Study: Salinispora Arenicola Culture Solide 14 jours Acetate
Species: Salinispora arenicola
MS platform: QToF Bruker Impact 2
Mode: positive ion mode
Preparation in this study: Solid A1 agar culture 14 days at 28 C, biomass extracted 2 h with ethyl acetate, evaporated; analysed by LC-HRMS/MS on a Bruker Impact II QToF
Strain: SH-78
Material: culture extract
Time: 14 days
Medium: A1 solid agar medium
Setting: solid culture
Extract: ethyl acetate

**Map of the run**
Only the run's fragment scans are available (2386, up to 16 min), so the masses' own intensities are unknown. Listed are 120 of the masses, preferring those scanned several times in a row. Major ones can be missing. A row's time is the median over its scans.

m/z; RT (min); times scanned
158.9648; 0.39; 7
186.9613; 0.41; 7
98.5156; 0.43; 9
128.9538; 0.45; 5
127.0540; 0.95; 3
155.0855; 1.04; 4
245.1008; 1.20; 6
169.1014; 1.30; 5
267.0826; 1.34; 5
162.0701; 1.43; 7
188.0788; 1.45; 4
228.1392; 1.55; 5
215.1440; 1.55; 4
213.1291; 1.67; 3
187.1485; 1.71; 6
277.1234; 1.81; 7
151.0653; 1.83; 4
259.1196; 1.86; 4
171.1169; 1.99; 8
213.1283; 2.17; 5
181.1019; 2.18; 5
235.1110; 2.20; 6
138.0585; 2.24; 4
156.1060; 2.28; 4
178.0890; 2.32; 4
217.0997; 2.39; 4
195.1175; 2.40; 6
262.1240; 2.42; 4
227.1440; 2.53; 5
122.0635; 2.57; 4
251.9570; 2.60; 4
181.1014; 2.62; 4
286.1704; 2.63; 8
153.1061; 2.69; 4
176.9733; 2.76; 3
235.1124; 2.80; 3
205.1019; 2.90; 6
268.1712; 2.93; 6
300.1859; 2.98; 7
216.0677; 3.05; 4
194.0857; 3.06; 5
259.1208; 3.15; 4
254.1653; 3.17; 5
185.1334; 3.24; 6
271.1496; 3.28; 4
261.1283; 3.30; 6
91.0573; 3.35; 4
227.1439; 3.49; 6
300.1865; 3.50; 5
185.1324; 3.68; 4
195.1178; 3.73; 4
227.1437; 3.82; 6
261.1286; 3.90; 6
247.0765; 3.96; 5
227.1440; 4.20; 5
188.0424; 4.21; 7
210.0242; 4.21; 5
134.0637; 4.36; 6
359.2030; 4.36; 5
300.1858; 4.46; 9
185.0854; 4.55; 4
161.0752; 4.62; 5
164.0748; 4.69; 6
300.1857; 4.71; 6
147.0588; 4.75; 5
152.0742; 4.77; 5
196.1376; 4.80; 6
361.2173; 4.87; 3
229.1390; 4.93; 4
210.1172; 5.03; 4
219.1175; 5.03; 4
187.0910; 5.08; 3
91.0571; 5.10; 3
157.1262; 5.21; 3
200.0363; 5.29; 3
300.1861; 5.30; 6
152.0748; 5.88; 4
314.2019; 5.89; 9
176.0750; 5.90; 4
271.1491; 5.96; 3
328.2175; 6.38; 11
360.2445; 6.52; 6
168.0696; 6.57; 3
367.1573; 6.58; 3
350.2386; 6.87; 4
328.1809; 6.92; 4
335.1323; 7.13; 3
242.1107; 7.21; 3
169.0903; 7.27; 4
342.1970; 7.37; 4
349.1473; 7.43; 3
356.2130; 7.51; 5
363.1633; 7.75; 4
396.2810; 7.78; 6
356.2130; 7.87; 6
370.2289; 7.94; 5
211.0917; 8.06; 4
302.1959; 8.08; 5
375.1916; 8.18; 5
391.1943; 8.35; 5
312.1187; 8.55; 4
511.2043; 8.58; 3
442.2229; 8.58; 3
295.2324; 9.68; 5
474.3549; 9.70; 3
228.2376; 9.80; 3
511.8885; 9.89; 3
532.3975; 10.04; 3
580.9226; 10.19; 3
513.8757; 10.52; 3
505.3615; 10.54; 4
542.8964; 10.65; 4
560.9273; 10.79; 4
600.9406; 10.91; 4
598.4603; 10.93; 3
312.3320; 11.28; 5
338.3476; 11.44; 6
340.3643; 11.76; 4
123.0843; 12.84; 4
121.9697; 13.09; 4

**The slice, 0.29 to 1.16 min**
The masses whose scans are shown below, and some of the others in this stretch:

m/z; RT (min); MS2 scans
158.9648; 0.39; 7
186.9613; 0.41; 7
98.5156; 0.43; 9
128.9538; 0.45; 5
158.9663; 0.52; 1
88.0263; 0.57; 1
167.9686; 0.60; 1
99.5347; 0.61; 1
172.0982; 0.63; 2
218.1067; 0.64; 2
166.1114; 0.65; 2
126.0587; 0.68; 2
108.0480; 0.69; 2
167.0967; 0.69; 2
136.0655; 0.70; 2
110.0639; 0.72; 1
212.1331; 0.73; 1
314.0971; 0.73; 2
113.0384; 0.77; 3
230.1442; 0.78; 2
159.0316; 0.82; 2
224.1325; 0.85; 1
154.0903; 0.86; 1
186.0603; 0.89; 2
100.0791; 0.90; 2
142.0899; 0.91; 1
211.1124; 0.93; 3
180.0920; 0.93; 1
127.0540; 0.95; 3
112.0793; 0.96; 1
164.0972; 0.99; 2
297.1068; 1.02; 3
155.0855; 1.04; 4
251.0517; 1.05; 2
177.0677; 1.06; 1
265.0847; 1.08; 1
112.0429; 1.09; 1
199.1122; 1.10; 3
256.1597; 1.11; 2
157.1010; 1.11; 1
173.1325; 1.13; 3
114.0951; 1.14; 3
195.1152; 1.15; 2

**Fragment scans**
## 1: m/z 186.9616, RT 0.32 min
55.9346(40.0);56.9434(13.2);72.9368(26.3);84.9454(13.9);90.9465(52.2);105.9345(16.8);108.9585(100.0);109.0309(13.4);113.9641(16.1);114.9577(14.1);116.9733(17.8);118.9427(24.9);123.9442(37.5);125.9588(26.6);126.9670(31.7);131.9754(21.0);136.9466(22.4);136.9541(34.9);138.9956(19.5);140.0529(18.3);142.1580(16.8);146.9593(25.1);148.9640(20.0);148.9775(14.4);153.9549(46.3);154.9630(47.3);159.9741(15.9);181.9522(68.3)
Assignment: Likely inorganic or metal-containing ion. Estimated probability 0.80.

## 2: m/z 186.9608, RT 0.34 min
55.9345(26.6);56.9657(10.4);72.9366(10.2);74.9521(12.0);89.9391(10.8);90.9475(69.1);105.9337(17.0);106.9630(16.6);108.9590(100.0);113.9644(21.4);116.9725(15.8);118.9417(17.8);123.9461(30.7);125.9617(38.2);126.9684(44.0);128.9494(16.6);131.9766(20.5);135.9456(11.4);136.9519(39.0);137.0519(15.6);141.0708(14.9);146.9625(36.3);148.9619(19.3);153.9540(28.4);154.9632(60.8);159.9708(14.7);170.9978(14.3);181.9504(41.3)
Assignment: Likely inorganic or metal-containing ion. Estimated probability 0.80.

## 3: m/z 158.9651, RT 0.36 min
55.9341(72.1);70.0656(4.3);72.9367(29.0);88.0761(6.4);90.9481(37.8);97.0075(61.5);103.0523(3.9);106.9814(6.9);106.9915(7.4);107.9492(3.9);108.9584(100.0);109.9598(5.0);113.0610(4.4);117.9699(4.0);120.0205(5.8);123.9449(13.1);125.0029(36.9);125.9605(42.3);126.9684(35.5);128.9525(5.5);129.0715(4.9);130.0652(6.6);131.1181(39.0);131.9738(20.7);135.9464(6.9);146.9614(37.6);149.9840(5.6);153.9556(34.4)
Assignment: Likely salt cluster ion. Estimated probability 0.80.

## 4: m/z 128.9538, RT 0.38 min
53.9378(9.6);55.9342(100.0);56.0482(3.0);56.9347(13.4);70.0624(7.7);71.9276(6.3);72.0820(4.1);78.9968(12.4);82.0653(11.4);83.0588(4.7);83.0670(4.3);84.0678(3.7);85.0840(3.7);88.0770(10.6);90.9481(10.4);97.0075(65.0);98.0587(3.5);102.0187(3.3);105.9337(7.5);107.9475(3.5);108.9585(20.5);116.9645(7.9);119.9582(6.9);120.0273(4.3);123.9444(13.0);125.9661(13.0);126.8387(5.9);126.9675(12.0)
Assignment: Likely inorganic or metal-containing ion. Estimated probability 0.80.

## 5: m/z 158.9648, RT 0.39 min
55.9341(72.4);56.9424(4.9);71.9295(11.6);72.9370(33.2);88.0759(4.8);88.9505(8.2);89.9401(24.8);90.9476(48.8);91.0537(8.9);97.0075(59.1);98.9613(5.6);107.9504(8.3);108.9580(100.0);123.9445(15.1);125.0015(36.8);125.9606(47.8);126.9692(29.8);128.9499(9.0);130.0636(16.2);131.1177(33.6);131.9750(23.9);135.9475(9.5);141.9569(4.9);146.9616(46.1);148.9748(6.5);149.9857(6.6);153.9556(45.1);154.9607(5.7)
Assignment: Likely salt cluster ion. Estimated probability 0.80.

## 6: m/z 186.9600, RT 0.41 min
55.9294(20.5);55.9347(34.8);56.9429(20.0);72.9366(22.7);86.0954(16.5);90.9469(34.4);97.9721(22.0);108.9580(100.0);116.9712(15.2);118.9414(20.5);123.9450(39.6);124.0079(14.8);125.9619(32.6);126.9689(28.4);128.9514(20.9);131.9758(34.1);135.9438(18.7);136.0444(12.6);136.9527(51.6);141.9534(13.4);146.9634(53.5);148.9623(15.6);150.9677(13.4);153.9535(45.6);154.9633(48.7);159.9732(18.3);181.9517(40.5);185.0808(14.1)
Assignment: Likely inorganic or metal-containing ion. Estimated probability 0.80.

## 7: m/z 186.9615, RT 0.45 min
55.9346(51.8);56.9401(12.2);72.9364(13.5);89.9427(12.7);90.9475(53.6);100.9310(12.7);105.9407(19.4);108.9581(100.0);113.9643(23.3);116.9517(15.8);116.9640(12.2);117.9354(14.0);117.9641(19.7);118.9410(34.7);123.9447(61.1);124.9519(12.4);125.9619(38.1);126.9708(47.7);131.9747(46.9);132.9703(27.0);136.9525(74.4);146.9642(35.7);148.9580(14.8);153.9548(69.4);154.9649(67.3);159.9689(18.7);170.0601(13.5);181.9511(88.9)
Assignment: Likely inorganic or metal-containing ion. Estimated probability 0.80.

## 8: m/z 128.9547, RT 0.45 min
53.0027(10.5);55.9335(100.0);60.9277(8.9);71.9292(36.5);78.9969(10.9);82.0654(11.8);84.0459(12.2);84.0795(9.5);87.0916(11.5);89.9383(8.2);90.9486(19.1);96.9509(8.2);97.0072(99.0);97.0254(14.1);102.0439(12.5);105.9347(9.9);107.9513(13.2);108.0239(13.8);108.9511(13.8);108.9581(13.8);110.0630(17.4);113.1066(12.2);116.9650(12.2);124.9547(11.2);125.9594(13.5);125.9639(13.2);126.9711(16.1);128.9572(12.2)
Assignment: Likely inorganic or metal-containing ion. This scan alone may not settle the call. Estimated probability 0.78.

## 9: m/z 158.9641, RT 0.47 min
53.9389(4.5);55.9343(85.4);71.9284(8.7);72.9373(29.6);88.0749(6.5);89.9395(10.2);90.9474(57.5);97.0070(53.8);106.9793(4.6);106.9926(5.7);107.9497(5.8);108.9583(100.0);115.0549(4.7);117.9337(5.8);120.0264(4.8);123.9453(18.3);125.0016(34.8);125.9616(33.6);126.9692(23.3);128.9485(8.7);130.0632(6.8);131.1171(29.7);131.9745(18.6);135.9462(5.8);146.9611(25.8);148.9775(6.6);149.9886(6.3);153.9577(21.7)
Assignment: Likely salt cluster ion. Estimated probability 0.80.

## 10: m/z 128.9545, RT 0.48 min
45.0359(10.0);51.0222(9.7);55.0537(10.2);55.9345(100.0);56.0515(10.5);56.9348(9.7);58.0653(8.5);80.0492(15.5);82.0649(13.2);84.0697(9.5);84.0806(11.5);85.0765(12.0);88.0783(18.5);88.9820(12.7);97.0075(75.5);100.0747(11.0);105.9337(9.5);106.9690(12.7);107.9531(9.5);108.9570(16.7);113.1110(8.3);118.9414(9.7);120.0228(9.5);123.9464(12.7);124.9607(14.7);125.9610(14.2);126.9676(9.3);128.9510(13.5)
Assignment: Likely inorganic or metal-containing ion. This scan alone may not settle the call. Estimated probability 0.77.

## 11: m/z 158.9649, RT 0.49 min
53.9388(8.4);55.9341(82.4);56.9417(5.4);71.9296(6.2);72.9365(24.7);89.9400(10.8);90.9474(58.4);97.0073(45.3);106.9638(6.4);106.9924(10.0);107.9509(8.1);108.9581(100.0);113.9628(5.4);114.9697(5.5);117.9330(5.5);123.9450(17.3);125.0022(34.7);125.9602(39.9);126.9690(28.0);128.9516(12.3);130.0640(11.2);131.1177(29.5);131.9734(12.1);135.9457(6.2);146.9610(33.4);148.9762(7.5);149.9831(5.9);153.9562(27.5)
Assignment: Likely salt cluster ion. Estimated probability 0.80.

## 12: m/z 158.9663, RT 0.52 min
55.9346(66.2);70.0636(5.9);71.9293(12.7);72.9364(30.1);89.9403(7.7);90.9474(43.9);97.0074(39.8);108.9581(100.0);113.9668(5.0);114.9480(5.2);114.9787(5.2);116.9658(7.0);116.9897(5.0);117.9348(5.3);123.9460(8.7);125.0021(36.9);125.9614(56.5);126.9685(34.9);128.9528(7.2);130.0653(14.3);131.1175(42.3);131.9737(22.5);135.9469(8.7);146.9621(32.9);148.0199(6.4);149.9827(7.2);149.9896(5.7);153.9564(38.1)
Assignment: Likely salt cluster ion. Estimated probability 0.80.

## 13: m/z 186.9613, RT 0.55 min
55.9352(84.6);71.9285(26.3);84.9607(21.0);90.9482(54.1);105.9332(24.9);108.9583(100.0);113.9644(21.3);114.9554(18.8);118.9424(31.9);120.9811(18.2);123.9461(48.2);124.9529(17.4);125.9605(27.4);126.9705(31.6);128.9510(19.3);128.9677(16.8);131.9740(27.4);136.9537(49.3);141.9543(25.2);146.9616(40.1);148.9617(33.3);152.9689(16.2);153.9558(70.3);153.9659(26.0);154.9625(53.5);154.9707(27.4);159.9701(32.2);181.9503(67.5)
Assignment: Likely inorganic or metal-containing ion. This scan alone may not settle the call. Estimated probability 0.78.

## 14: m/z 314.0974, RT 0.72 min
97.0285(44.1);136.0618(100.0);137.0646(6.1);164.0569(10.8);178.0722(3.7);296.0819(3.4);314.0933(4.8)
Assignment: C11H16N5O4S+; most likely C11H15N5O4S as [M+H]+. No structure assigned. Estimated probability 0.74.
Peaks: 97.0285 = C5H5O2+; 136.0618 = C5H6N5+; 164.0569 = C6H6N5O+; 314.0933 = precursor

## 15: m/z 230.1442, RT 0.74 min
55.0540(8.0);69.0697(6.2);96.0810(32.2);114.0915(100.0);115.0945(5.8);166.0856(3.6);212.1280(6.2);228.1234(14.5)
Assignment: C11H20NO4+; most likely C11H19NO4 as [M+H]+. No structure assigned. Estimated probability 0.79.
Peaks: 55.0540 = C4H7+; 69.0697 = C5H9+; 96.0810 = C6H10N+; 114.0915 = C6H12NO+; 212.1280 = C11H18NO3+

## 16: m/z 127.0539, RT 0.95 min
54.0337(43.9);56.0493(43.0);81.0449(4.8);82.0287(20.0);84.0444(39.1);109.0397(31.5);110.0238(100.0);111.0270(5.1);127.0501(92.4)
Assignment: C5H7N2O2+; most likely C5H6N2O2 as [M+H]+. No structure assigned. Estimated probability 0.92.
Peaks: 54.0337 = C3H4N+; 56.0493 = C3H6N+; 81.0449 = C4H5N2+; 82.0287 = C4H4NO+; 84.0444 = C4H6NO+; 109.0397 = C5H5N2O+; 110.0238 = C5H4NO2+; 127.0501 = precursor

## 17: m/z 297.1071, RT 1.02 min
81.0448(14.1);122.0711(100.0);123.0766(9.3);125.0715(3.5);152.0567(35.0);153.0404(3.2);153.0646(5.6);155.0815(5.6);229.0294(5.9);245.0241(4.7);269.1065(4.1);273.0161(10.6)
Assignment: Tentative composition C12H17N4O3S+. This scan alone may not settle the call. Estimated probability 0.75.
Peaks: 81.0448 = C4H5N2+; 122.0711 = C6H8N3+; 155.0815 = C7H11N2O2+; 269.1065 = C11H17N4O2S+

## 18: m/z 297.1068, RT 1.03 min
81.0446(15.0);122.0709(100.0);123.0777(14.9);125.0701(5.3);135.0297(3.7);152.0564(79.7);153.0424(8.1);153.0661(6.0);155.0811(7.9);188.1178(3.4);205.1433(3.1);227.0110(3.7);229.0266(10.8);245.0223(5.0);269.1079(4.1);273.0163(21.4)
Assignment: Tentative composition C12H17N4O3S+. This scan alone may not settle the call.

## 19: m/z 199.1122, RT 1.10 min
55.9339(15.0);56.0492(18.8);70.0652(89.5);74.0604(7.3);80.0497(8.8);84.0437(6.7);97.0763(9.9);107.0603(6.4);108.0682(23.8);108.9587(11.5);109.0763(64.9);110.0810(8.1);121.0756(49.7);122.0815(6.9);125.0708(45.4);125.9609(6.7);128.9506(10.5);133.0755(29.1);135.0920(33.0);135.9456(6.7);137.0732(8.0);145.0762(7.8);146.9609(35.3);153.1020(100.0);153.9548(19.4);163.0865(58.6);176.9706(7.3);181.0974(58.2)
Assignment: C9H15N2O3+; most likely C9H14N2O3 as [M+H]+. No structure assigned. Estimated probability 0.78.
Peaks: 56.0492 = C3H6N+; 70.0652 = C4H8N+; 74.0604 = C3H8NO+; 80.0497 = C5H6N+; 84.0437 = C4H6NO+; 97.0763 = C5H9N2+; 107.0603 = C6H7N2+; 108.0682 = C6H8N2+•; 109.0763 = C6H9N2+; 121.0756 = C7H9N2+; 125.0708 = C6H9N2O+; 133.0755 = C8H9N2+; 135.0920 = C8H11N2+; 145.0762 = C9H9N2+; 153.1020 = C8H13N2O+; 163.0865 = C9H11N2O+; 181.0974 = C9H13N2O2+

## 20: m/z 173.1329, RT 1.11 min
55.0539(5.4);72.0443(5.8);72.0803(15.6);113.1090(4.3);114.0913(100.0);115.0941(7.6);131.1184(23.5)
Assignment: C8H17N2O2+; most likely C8H16N2O2 as [M+H]+. No structure assigned. Estimated probability 0.79. Likely class: Carboxylic acids and derivatives.
Peaks: 55.0539 = C4H7+; 72.0443 = C3H6NO+; 72.0803 = C4H10N+; 114.0913 = C6H12NO+; 131.1184 = C6H15N2O+

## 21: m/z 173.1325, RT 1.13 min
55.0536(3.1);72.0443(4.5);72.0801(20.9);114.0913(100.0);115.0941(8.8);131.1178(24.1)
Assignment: C8H17N2O2+; most likely C8H16N2O2 as [M+H]+. No structure assigned. Estimated probability 0.81. Likely class: Carboxylic acids and derivatives.
Peaks: 72.0443 = C3H6NO+; 72.0801 = C4H10N+; 114.0913 = C6H12NO+; 131.1178 = C6H15N2O+

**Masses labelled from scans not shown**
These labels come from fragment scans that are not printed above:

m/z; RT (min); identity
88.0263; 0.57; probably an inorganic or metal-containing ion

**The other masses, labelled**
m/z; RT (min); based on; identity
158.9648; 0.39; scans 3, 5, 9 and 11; probably a salt cluster ion
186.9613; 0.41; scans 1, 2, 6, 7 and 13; probably an inorganic or metal-containing ion
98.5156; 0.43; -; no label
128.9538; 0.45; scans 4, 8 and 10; probably an inorganic or metal-containing ion
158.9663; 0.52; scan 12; probably a salt cluster ion
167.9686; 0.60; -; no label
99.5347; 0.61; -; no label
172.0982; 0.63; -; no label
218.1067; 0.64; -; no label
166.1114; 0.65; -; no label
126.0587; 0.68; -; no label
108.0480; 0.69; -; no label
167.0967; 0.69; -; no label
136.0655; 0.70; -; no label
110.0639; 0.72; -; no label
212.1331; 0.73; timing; probably [M+H-H2O]+ of the molecule that gives 230.1442 (C11H19NO4)
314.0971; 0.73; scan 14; probably C11H15N5O4S [M+H]+
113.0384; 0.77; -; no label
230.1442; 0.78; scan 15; probably C11H19NO4 [M+H]+
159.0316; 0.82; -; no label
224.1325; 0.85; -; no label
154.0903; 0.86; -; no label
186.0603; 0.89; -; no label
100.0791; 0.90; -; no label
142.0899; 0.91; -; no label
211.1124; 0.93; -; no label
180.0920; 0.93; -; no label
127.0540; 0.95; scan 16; probably C5H6N2O2 [M+H]+
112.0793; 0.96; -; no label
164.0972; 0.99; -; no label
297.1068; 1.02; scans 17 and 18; tentatively C12H17N4O3S+
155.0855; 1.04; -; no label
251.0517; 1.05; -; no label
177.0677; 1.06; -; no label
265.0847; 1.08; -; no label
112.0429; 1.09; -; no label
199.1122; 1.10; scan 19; probably C9H14N2O3 [M+H]+
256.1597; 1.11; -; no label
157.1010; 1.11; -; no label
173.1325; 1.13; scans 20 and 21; probably C8H16N2O2 [M+H]+
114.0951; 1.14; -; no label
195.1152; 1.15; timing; probably [M+Na]+ of the molecule that gives 173.1325 (C8H16N2O2)

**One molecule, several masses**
- At 0.78 min, 2 masses probably come from one molecule, C11H19NO4: 230.1442 [M+H]+ and 212.1331 [M+H-H2O]+.
- At 1.13 min, 2 masses probably come from one molecule, C8H16N2O2: 173.1325 [M+H]+ and 195.1152 [M+Na]+.